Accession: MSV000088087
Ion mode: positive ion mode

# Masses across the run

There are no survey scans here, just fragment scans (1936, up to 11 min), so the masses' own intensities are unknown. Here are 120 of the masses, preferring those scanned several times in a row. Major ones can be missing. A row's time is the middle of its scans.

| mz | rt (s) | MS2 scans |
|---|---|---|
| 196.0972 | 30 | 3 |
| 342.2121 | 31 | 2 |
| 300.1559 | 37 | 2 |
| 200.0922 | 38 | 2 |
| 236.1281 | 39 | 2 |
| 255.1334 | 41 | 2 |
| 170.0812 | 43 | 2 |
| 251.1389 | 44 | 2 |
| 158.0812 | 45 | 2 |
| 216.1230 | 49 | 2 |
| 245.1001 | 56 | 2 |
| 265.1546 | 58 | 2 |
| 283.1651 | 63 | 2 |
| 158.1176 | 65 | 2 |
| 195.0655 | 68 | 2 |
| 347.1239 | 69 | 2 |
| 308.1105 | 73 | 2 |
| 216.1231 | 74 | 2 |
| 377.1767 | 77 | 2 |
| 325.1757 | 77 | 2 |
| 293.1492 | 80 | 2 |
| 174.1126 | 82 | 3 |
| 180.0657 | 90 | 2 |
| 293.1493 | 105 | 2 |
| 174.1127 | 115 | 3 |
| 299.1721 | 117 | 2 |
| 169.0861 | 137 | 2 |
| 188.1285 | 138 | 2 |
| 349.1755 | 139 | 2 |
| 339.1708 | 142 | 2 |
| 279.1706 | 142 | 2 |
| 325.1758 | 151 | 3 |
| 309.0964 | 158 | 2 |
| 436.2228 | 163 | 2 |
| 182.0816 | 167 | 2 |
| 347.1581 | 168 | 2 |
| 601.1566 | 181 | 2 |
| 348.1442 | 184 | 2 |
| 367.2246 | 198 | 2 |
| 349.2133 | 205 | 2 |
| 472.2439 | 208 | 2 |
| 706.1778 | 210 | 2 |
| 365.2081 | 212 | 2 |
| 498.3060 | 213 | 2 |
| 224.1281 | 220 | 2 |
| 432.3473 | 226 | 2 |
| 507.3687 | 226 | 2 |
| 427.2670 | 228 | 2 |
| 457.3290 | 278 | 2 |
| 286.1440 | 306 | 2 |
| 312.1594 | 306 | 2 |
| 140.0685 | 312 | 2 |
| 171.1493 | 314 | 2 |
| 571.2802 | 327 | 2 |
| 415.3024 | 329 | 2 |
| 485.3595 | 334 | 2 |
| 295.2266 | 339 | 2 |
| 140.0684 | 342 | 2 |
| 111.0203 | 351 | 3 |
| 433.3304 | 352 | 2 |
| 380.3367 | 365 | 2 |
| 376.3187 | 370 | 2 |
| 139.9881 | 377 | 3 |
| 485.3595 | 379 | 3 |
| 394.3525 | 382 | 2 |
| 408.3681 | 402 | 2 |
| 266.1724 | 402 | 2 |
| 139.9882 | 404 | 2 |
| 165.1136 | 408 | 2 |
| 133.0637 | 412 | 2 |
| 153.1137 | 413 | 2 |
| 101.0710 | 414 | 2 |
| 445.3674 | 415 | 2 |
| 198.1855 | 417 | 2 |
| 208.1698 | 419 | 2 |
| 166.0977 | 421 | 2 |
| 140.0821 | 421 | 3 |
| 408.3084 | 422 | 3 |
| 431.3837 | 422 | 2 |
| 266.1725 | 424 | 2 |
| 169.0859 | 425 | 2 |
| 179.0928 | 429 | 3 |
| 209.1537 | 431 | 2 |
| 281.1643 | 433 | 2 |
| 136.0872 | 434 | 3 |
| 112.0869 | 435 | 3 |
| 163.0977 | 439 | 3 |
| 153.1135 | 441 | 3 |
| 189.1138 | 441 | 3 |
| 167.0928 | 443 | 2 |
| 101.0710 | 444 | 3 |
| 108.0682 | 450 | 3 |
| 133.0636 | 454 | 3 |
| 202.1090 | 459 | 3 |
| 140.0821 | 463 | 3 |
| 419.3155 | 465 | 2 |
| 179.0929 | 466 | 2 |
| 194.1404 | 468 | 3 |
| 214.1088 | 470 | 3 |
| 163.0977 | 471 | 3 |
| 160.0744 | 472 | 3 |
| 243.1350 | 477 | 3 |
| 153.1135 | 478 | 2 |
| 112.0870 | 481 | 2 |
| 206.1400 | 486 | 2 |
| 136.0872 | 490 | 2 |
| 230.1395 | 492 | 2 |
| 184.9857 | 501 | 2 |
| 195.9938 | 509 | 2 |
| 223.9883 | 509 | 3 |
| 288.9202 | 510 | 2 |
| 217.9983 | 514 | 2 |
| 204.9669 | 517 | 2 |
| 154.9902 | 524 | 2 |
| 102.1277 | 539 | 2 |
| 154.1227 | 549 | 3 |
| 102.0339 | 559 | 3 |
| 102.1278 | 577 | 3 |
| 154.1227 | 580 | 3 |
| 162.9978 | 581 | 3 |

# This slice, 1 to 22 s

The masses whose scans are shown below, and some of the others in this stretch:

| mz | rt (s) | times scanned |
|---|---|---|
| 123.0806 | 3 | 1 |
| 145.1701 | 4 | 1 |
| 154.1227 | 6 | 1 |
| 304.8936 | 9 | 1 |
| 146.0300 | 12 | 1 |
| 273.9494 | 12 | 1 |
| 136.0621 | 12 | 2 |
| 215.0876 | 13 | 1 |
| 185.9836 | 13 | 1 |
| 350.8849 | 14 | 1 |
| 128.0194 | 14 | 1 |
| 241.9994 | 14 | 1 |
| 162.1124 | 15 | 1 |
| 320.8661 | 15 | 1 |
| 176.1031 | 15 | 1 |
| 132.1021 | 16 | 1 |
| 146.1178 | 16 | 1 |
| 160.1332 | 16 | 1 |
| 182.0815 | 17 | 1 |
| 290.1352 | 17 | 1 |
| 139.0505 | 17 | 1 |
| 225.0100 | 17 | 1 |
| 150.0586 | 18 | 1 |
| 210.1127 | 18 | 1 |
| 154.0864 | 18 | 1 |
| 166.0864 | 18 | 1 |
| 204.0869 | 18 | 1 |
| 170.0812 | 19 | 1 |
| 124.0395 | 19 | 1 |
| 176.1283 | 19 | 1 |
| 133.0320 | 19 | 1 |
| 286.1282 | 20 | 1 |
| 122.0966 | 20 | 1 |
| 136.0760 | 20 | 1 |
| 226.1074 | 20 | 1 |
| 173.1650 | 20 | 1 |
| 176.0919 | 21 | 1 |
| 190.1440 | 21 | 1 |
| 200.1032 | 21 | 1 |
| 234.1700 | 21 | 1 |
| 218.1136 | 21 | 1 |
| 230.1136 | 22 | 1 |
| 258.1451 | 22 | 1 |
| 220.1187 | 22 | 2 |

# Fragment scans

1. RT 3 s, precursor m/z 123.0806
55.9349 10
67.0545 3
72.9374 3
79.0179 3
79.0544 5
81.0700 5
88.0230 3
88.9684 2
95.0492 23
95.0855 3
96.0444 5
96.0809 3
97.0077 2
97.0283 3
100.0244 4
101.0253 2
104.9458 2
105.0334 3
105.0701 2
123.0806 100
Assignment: C8H11O+; most likely C8H10O as [M+H]+. No structure assigned.
Assigned peaks:
  67.0545 C5H7+ (C3H4O lost)
  79.0179 C5H3O+ (C3H8 lost)
  79.0544 C6H7+ (C2H4O lost)
  81.0700 C6H9+ (C2H2O lost)
  95.0492 C6H7O+ (C2H4 lost)
  95.0855 C7H11+ (CO lost)
  105.0701 C8H9+ (H2O lost)
  123.0806 precursor

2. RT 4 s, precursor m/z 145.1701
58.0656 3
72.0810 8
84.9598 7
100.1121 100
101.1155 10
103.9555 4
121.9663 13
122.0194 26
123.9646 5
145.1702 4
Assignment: C8H21N2+; most likely C8H20N2 as [M+H]+. No structure assigned. Likely class: Organonitrogen compounds.
Assigned peaks:
  72.0810 C4H10N+ (C4H11N lost)
  100.1121 C6H14N+ (C2H7N lost)
  145.1702 precursor
Ranked candidates for C8H20N2 [M+H]+:
  0.17 N,N'-diethylbutane-1,4-diamine, CCNCCCCNCC
  0.83 other

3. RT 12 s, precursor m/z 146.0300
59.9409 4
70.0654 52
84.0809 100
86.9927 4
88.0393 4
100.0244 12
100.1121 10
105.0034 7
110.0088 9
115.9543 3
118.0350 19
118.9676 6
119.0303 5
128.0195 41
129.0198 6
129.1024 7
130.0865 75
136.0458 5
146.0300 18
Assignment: Likely magnesium adduct ion: MgC3H8NO4+.

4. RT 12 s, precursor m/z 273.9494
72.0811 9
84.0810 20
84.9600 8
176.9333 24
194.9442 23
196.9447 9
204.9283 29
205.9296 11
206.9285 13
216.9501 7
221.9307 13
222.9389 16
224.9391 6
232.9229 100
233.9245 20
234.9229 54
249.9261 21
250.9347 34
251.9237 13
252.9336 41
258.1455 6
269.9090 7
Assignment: Likely inorganic or metal-containing ion.

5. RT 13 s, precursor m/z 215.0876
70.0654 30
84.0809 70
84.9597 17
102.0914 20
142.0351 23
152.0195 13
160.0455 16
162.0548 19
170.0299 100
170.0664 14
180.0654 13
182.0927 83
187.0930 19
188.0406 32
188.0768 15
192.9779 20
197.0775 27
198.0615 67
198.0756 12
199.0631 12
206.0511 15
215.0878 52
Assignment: Mass differences fit NH3 to 198.0615, H2O to 197.0775, CO to 187.0930, C2H7N to 170.0299.

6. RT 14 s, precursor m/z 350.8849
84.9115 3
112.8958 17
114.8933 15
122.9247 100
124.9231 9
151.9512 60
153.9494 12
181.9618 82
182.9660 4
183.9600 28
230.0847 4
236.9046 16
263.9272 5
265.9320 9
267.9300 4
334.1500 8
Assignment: Likely inorganic or metal-containing ion.

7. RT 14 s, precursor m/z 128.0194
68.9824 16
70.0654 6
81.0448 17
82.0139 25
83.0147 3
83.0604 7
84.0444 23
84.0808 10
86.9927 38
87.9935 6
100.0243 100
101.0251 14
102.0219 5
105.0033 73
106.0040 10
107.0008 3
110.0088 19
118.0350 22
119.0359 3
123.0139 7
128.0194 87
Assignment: Likely magnesium adduct ion: MgC3H6NO3+.

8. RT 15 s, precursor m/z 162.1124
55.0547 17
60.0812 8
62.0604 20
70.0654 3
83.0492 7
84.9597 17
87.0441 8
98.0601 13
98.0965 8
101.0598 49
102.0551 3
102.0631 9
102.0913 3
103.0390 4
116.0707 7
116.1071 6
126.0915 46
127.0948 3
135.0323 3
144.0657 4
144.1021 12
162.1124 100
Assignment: Ion formula C7H16NO3+; adduct and structure open.
Assigned peaks:
  55.0547 C4H7+ (C3H9NO3 lost)
  60.0812 C3H10N+ (C4H6O3 lost)
  62.0604 C2H8NO+ (C5H8O2 lost)
  70.0654 C4H8N+ (C3H8O3 lost)
  83.0492 C5H7O+
  87.0441 C4H7O2+ (C3H9NO lost)
  98.0601 C5H8NO+
  98.0965 C6H12N+ (CH2O2 + H2O lost)
  101.0598 C5H9O2+ (C2H7NO lost)
  102.0551 C4H8NO2+ (C3H8O lost)
  102.0913 C5H12NO+ (C2H4O2 lost)
  103.0390 C4H7O3+ (C3H9N lost)
  116.0707 C5H10NO2+ (C2H6O lost)
  116.1071 C6H14NO+ (CH2O2 lost)
  126.0915 C7H12NO+ (2 H2O lost)
  144.1021 C7H14NO2+ (H2O lost)
  162.1124 precursor

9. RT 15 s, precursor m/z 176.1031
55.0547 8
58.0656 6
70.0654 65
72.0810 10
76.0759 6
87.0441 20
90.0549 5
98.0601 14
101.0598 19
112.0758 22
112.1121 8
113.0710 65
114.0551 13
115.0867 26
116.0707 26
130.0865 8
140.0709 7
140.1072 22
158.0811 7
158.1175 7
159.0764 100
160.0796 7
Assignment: Level 3: C6H13N3O3 | [M+H]+ | Citrulline or isomer | NC(=O)NCCCC(N)C(=O)O. Compound class: Carboxylic acids and derivatives.
Assigned peaks:
  70.0654 C4H8N+ (C2H6N2O3 lost)
  113.0710 C5H9N2O+ (CH5NO2 lost)
  114.0551 C5H8NO2+ (CH6N2O lost)
  115.0867 C5H11N2O+ (CH3NO2 lost)
  116.0707 C5H10NO2+ (CH4N2O lost)
  159.0764 C6H11N2O3+ (NH3 lost)

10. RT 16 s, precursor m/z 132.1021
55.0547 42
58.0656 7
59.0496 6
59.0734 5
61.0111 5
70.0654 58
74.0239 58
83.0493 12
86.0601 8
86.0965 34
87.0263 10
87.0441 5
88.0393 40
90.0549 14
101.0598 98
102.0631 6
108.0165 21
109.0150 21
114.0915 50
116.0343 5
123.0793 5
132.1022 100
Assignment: C6H14NO2+; most likely C6H13NO2 as [M+H]+. No structure assigned.
Assigned peaks:
  55.0547 C4H7+ (C2H7NO2 lost)
  58.0656 C3H8N+ (C3H6O2 lost)
  59.0496 C3H7O+ (C3H7NO lost)
  70.0654 C4H8N+ (C2H6O2 lost)
  74.0239 C2H4NO2+ (C4H10 lost)
  83.0493 C5H7O+
  86.0601 C4H8NO+ (C2H6O lost)
  86.0965 C5H12N+ (CH2O2 lost)
  87.0441 C4H7O2+ (C2H7N lost)
  88.0393 C3H6NO2+ (C3H8 lost)
  90.0549 C3H8NO2+ (C3H6 lost)
  101.0598 C5H9O2+ (CH5N lost)
  114.0915 C6H12NO+ (H2O lost)
  132.1022 precursor
Ranked candidates for C6H13NO2 [M+H]+:
  0.34 5-(methylamino)pentanoic acid, CNCCCCC(=O)O
  0.66 other

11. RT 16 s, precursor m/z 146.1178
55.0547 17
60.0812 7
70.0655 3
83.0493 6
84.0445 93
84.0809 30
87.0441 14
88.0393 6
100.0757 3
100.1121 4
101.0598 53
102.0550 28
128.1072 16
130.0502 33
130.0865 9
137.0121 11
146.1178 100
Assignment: Ion formula C7H16NO2+; adduct and structure open.
Assigned peaks:
  55.0547 C4H7+ (C3H9NO2 lost)
  60.0812 C3H10N+ (C4H6O2 lost)
  83.0493 C5H7O+
  84.0445 C4H6NO+
  84.0809 C5H10N+ (C2H6O2 lost)
  87.0441 C4H7O2+ (C3H9N lost)
  88.0393 C3H6NO2+ (C4H10 lost)
  100.1121 C6H14N+ (CH2O2 lost)
  101.0598 C5H9O2+ (C2H7N lost)
  102.0550 C4H8NO2+ (C3H8 lost)
  128.1072 C7H14NO+ (H2O lost)
  130.0865 C6H12NO2+ (CH4 lost)
  146.1178 precursor

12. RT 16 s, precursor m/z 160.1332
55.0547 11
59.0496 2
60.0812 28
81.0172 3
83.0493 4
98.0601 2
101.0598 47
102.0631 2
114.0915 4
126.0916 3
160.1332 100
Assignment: Ion formula C8H18NO2+; adduct and structure open.
Assigned peaks:
  55.0547 C4H7+ (C4H11NO2 lost)
  60.0812 C3H10N+ (C5H8O2 lost)
  83.0493 C5H7O+
  101.0598 C5H9O2+ (C3H9N lost)
  114.0915 C6H12NO+ (C2H6O lost)
  126.0916 C7H12NO+
  160.1332 precursor

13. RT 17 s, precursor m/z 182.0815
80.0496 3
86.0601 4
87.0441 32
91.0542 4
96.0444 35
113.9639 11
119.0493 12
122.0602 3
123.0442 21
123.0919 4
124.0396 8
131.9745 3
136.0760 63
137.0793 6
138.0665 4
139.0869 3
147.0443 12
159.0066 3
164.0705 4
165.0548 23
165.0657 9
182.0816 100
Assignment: Ion formula C9H12NO3+; adduct and structure open.
Assigned peaks:
  80.0496 C5H6N+ (C4H6O3 lost)
  86.0601 C4H8NO+ (C5H4O2 lost)
  87.0441 C4H7O2+ (C5H5NO lost)
  91.0542 C7H7+ (C2H5NO3 lost)
  96.0444 C5H6NO+ (C4H6O2 lost)
  119.0493 C8H7O+ (CH5NO2 lost)
  122.0602 C7H8NO+ (C2H4O2 lost)
  123.0442 C7H7O2+ (C2H5NO lost)
  124.0396 C6H6NO2+ (C3H6O lost)
  136.0760 C8H10NO+ (CH2O2 lost)
  147.0443 C9H7O2+ (H2O + NH3 lost)
  164.0705 C9H10NO2+ (H2O lost)
  165.0548 C9H9O3+ (NH3 lost)
  182.0816 precursor

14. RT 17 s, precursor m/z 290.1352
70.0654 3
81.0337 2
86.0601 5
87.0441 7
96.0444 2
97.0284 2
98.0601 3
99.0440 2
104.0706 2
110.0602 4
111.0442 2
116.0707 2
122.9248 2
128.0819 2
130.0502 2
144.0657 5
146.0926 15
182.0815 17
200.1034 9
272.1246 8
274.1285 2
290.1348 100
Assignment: Ion formula C11H20N3O6+; adduct and structure open.
Assigned peaks:
  70.0654 C4H8N+
  81.0337 C5H5O+
  86.0601 C4H8NO+
  87.0441 C4H7O2+
  96.0444 C5H6NO+ (C6H14N2O5 lost)
  97.0284 C5H5O2+ (C6H15N3O4 lost)
  98.0601 C5H8NO+ (C6H12N2O5 lost)
  99.0440 C5H7O2+ (C6H13N3O4 lost)
  104.0706 C4H10NO2+ (C7H10N2O4 lost)
  110.0602 C6H8NO+ (C5H12N2O5 lost)
  111.0442 C6H7O2+ (C5H13N3O4 lost)
  116.0707 C5H10NO2+ (C6H10N2O4 lost)
  128.0819 C5H10N3O+ (C6H10O5 lost)
  130.0502 C5H8NO3+ (C6H12N2O3 lost)
  144.0657 C6H10NO3+ (C5H10N2O3 lost)
  146.0926 C5H12N3O2+ (C6H8O4 lost)
  182.0815 C9H12NO3+ (C2H8N2O3 lost)
  200.1034 C8H14N3O3+ (C3H6O3 lost)
  272.1246 C11H18N3O5+ (H2O lost)
  290.1348 precursor

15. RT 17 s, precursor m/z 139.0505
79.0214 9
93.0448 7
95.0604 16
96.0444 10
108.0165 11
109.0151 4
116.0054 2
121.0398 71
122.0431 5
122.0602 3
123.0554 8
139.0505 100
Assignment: C6H6N2O2, [M+H]+: Urocanic acid or an isomer (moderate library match). O=C(O)C=Cc1c[nH]cn1. (Organoheterocyclic compounds / Azoles).
Assigned peaks:
  93.0448 C5H5N2+ (CH2O2 lost)
  95.0604 C5H7N2+ (CO2 lost)
  121.0398 C6H5N2O+ (H2O lost)
  139.0505 precursor

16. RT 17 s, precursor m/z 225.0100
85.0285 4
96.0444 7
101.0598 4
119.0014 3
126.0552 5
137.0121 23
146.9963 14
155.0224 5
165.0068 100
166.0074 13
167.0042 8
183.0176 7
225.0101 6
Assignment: C7H10KN2O2S+; most likely C7H10N2O2S as [M+K]+. No structure assigned.
Assigned peaks:
  85.0285 C4H5O2+ (C3H5KN2S lost)
  96.0444 C5H6NO+ (C2H4KNOS lost)
  101.0598 C5H9O2+ (C2HKN2S lost)
  126.0552 C6H8NO2+ (CH2KNS lost)
  137.0121 C4H6KN2O+ (C3H4OS lost)
  146.9963 C5H4KN2O+ (C2H6OS lost)
  155.0224 C4H8KN2O2+ (C3H2S lost)
  165.0068 C5H6KN2O2+ (C2H4S lost)
  167.0042 C5H8KN2S+ (C2H2O2 lost)
  225.0101 precursor
Ranked candidates for C7H10N2O2S [M+K]+:
  0.33 Mafenide, NCc1ccc(S(N)(=O)=O)cc1
  0.03 5-ethyl-5-methyl-2-sulfanylidene-1,3-diazinane-4,6-dione, CCC1(C)C(=O)NC(=S)NC1=O
  0.64 other

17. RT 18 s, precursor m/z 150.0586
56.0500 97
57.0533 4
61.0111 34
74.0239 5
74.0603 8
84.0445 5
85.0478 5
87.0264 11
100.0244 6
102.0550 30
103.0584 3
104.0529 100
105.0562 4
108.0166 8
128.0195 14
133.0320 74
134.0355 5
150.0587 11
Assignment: Methionine, C5H11NO2S, [M+H]+, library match (level 2). SMILES CSCCC(N)C(=O)O.
Assigned peaks:
  56.0500 C3H6N+ (C2H6O2S lost)
  61.0111 C2H5S+ (C3H7NO2 lost)
  74.0239 C2H4NO2+ (C3H8S lost)
  74.0603 C3H8NO+ (C2H4OS lost)
  84.0445 C4H6NO+
  87.0264 C4H7S+ (CH5NO2 lost)
  102.0550 C4H8NO2+ (CH4S lost)
  104.0529 C4H10NS+ (CH2O2 lost)
  133.0320 C5H9O2S+ (NH3 lost)
  150.0587 precursor

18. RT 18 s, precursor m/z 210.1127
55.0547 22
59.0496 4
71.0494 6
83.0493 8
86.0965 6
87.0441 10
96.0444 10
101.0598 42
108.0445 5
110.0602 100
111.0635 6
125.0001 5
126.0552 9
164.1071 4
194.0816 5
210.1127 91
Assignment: Ion formula C11H16NO3+; adduct and structure open.
Assigned peaks:
  55.0547 C4H7+ (C7H9NO3 lost)
  71.0494 C4H7O+ (C7H9NO2 lost)
  83.0493 C5H7O+ (C6H9NO2 lost)
  86.0965 C5H12N+ (C6H4O3 lost)
  87.0441 C4H7O2+ (C7H9NO lost)
  96.0444 C5H6NO+ (C6H10O2 lost)
  101.0598 C5H9O2+ (C6H7NO lost)
  108.0445 C6H6NO+ (C5H10O2 lost)
  110.0602 C6H8NO+ (C5H8O2 lost)
  126.0552 C6H8NO2+ (C5H8O lost)
  164.1071 C10H14NO+ (CH2O2 lost)
  194.0816 C10H12NO3+ (CH4 lost)
  210.1127 precursor
Ranked candidates for C11H15NO3 [M+H]+:
  0.06 5-(4-methyl-2-oxo-1-pyridinyl)pentanoic acid, Cc1ccn(CCCCC(=O)O)c(=O)c1
  0.04 5-(3-methyl-2-oxo-1-pyridinyl)pentanoic acid, Cc1cccn(CCCCC(=O)O)c1=O
  0.90 other

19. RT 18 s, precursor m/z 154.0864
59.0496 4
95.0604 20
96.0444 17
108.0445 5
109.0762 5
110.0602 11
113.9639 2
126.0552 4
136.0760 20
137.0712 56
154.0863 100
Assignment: Ion formula probably C8H12NO2+.

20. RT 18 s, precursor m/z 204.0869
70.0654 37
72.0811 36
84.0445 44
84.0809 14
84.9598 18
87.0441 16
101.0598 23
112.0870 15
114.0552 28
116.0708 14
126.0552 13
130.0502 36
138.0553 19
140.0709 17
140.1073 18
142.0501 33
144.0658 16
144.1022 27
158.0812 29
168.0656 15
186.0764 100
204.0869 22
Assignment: Ion formula C8H14NO5+; adduct and structure open.
Assigned peaks:
  70.0654 C4H8N+ (C4H6O5 lost)
  72.0811 C4H10N+ (C4H4O5 lost)
  84.0445 C4H6NO+ (C4H8O4 lost)
  84.0809 C5H10N+ (C3H4O5 lost)
  87.0441 C4H7O2+ (C4H7NO3 lost)
  101.0598 C5H9O2+ (C3H5NO3 lost)
  114.0552 C5H8NO2+ (C3H6O3 lost)
  116.0708 C5H10NO2+ (C3H4O3 lost)
  126.0552 C6H8NO2+ (C2H6O3 lost)
  130.0502 C5H8NO3+ (C3H6O2 lost)
  138.0553 C7H8NO2+
  140.0709 C7H10NO2+ (CH2O2 + H2O lost)
  142.0501 C6H8NO3+ (C2H6O2 lost)
  144.0658 C6H10NO3+ (C2H4O2 lost)
  158.0812 C7H12NO3+ (CH2O2 lost)
  168.0656 C8H10NO3+ (2 H2O lost)
  186.0764 C8H12NO4+ (H2O lost)
  204.0869 precursor

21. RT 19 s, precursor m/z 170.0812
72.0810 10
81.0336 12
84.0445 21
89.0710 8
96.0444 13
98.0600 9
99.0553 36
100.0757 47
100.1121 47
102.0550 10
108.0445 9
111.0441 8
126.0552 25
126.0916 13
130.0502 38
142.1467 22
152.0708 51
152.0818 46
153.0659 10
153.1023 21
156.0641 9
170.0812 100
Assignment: Ion formula C8H12NO3+; adduct and structure open.
Assigned peaks:
  72.0810 C4H10N+ (C4H2O3 lost)
  81.0336 C5H5O+ (C3H7NO2 lost)
  84.0445 C4H6NO+ (C4H6O2 lost)
  96.0444 C5H6NO+ (C3H6O2 lost)
  98.0600 C5H8NO+ (C3H4O2 lost)
  100.0757 C5H10NO+ (C3H2O2 lost)
  102.0550 C4H8NO2+ (C4H4O lost)
  108.0445 C6H6NO+ (C2H6O2 lost)
  111.0441 C6H7O2+ (C2H5NO lost)
  126.0552 C6H8NO2+ (C2H4O lost)
  126.0916 C7H12NO+ (CO2 lost)
  130.0502 C5H8NO3+ (C3H4 lost)
  152.0708 C8H10NO2+ (H2O lost)
  170.0812 precursor

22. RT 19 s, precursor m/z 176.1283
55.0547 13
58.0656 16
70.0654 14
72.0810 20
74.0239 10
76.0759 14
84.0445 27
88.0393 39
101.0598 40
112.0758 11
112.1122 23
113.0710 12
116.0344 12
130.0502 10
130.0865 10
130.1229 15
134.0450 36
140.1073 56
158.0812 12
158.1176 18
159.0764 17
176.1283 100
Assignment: C8H18NO3+; most likely C8H17NO3 as [M+H]+. No structure assigned.
Assigned peaks:
  55.0547 C4H7+ (C4H11NO3 lost)
  58.0656 C3H8N+ (C5H10O3 lost)
  70.0654 C4H8N+ (C4H10O3 lost)
  72.0810 C4H10N+ (C4H8O3 lost)
  74.0239 C2H4NO2+ (C6H14O lost)
  76.0759 C3H10NO+ (C5H8O2 lost)
  84.0445 C4H6NO+
  88.0393 C3H6NO2+ (C5H12O lost)
  101.0598 C5H9O2+ (C3H9NO lost)
  112.0758 C6H10NO+
  112.1122 C7H14N+ (CH2O2 + H2O lost)
  130.0865 C6H12NO2+ (C2H6O lost)
  130.1229 C7H16NO+ (CH2O2 lost)
  140.1073 C8H14NO+ (2 H2O lost)
  158.1176 C8H16NO2+ (H2O lost)
  176.1283 precursor
Ranked candidates for C8H17NO3 [M+H]+:
  0.33 5-(2-hydroxypropylamino)pentanoic acid, CC(O)CNCCCCC(=O)O
  0.06 5-(1-hydroxypropan-2-ylamino)pentanoic acid, CC(CO)NCCCCC(=O)O
  0.61 other

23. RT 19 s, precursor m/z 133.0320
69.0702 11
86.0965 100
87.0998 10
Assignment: Comes out with scan 17, and together they fit one molecule, C5H11NO2S, as [M+H]+ there and [M+H-NH3]+ here. From this scan alone: Small ions: 69.0702 C5H9+.

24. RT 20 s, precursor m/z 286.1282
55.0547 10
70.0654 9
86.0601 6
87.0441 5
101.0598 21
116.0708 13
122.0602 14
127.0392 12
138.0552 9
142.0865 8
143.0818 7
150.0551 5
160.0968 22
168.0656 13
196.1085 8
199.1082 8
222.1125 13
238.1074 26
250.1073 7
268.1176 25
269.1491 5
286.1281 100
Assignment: Formula C13H19NO6 ([M+H]+), rings plus double bonds: 5. No structure assigned.
Assigned peaks:
  55.0547 C4H7+
  70.0654 C4H8N+
  86.0601 C4H8NO+
  87.0441 C4H7O2+ (C9H13NO4 lost)
  101.0598 C5H9O2+ (C8H11NO4 lost)
  116.0708 C5H10NO2+ (C8H10O4 lost)
  122.0602 C7H8NO+ (C6H12O5 lost)
  127.0392 C6H7O3+ (C7H13NO3 lost)
  138.0552 C7H8NO2+ (C6H12O4 lost)
  142.0865 C7H12NO2+ (C6H8O4 lost)
  150.0551 C8H8NO2+ (C5H12O4 lost)
  160.0968 C7H14NO3+ (C6H6O3 lost)
  168.0656 C8H10NO3+ (C5H10O3 lost)
  222.1125 C12H16NO3+ (CH2O2 + H2O lost)
  238.1074 C12H16NO4+ (CH4O2 lost)
  250.1073 C13H16NO4+ (2 H2O lost)
  268.1176 C13H18NO5+ (H2O lost)
  286.1281 precursor

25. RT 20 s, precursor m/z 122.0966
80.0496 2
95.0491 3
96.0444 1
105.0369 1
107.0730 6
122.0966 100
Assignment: C8H12N+; most likely C8H11N as [M+H]+. No structure assigned.
Assigned peaks:
  80.0496 C5H6N+ (C3H6 lost)
  107.0730 C7H9N+•
  122.0966 precursor
Ranked candidates for C8H11N [M+H]+:
  0.30 N,N-Dimethylaniline, CN(C)c1ccccc1
  0.07 2,4,6-Trimethylpyridine, Cc1cc(C)nc(C)c1
  0.04 3,4-Dimethylaniline, Cc1ccc(N)cc1C
  0.59 other

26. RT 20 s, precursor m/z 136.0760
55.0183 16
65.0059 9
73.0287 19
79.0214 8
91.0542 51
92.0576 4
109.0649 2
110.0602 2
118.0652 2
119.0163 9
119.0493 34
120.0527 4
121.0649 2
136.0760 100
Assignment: Ion formula C8H10NO+; adduct and structure open. May be an in-source fragment.
Assigned peaks:
  55.0183 C3H3O+ (C5H7N lost)
  91.0542 C7H7+ (CH3NO lost)
  118.0652 C8H8N+ (H2O lost)
  119.0493 C8H7O+ (NH3 lost)
  136.0760 precursor

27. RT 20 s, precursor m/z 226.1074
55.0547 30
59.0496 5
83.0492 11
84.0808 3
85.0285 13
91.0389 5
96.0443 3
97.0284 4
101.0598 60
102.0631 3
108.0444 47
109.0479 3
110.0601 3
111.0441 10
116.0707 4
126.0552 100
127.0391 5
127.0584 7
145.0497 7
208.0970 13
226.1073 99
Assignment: C11H16NO4+; most likely C11H15NO4 as [M+H]+. No structure assigned.
Assigned peaks:
  55.0547 C4H7+ (C7H9NO4 lost)
  59.0496 C3H7O+ (C8H9NO3 lost)
  83.0492 C5H7O+ (C6H9NO3 lost)
  85.0285 C4H5O2+ (C7H11NO2 lost)
  91.0389 C3H7O3+ (C8H9NO lost)
  97.0284 C5H5O2+ (C6H11NO2 lost)
  101.0598 C5H9O2+ (C6H7NO2 lost)
  108.0444 C6H6NO+ (C5H10O3 lost)
  111.0441 C6H7O2+ (C5H9NO2 lost)
  126.0552 C6H8NO2+ (C5H8O2 lost)
  127.0391 C6H7O3+ (C5H9NO lost)
  145.0497 C6H9O4+ (C5H7N lost)
  208.0970 C11H14NO3+ (H2O lost)
  226.1073 precursor

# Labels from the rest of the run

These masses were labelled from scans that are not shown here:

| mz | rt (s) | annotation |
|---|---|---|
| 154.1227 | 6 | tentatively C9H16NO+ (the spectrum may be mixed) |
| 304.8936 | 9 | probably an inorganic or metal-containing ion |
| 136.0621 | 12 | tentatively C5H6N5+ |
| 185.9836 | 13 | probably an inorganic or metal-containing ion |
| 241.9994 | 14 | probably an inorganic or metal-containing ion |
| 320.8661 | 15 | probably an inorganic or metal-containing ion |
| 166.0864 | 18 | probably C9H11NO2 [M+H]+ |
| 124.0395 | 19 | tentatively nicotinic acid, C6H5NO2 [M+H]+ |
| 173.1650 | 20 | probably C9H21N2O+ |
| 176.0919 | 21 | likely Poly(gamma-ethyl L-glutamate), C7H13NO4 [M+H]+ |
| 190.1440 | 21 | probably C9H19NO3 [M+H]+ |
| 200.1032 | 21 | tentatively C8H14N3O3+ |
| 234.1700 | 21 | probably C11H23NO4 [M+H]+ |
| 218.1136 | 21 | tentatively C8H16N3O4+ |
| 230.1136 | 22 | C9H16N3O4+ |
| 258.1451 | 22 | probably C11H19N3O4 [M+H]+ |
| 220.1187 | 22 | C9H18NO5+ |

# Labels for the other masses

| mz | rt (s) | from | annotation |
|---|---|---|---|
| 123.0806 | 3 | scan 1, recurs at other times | probably C8H10O [M+H]+ (perhaps background, or a peak's tail) |
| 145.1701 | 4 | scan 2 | probably C8H20N2 [M+H]+ |
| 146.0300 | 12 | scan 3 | probably a magnesium adduct ion |
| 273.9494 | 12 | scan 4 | probably an inorganic or metal-containing ion |
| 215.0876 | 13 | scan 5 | unassigned |
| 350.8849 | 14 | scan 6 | probably an inorganic or metal-containing ion |
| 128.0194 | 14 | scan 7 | probably a magnesium adduct ion |
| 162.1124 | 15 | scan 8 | C7H16NO3+ |
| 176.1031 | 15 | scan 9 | tentatively Citrulline or an isomer, C6H13N3O3 [M+H]+ |
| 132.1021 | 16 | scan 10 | probably C6H13NO2 [M+H]+ |
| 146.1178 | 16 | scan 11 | C7H16NO2+ |
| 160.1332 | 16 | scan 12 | C8H18NO2+ |
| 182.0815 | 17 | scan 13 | C9H12NO3+ |
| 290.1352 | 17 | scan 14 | C11H20N3O6+ |
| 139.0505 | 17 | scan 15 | tentatively Urocanic acid or an isomer, C6H6N2O2 [M+H]+ |
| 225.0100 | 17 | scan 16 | probably C7H10N2O2S [M+K]+ |
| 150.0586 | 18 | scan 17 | putatively Methionine, C5H11NO2S [M+H]+ |
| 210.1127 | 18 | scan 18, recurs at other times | C11H16NO3+ (perhaps background, or a peak's tail) |
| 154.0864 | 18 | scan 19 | tentatively C8H12NO2+ |
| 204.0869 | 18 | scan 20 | C8H14NO5+ |
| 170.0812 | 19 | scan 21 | C8H12NO3+ |
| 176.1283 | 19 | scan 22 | probably C8H17NO3 [M+H]+ |
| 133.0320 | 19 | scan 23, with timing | probably [M+H-NH3]+ of the molecule that gives 150.0586 (putatively Methionine) |
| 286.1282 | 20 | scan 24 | probably C13H19NO6 [M+H]+ |
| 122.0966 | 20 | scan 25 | probably C8H11N [M+H]+ |
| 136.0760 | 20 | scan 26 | C8H10NO+ |
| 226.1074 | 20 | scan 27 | probably C11H15NO4 [M+H]+ |

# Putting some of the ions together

- At 18 s, 2 masses probably come from one molecule, putatively Methionine (C5H11NO2S): 150.0586 [M+H]+ and 133.0320 [M+H-NH3]+.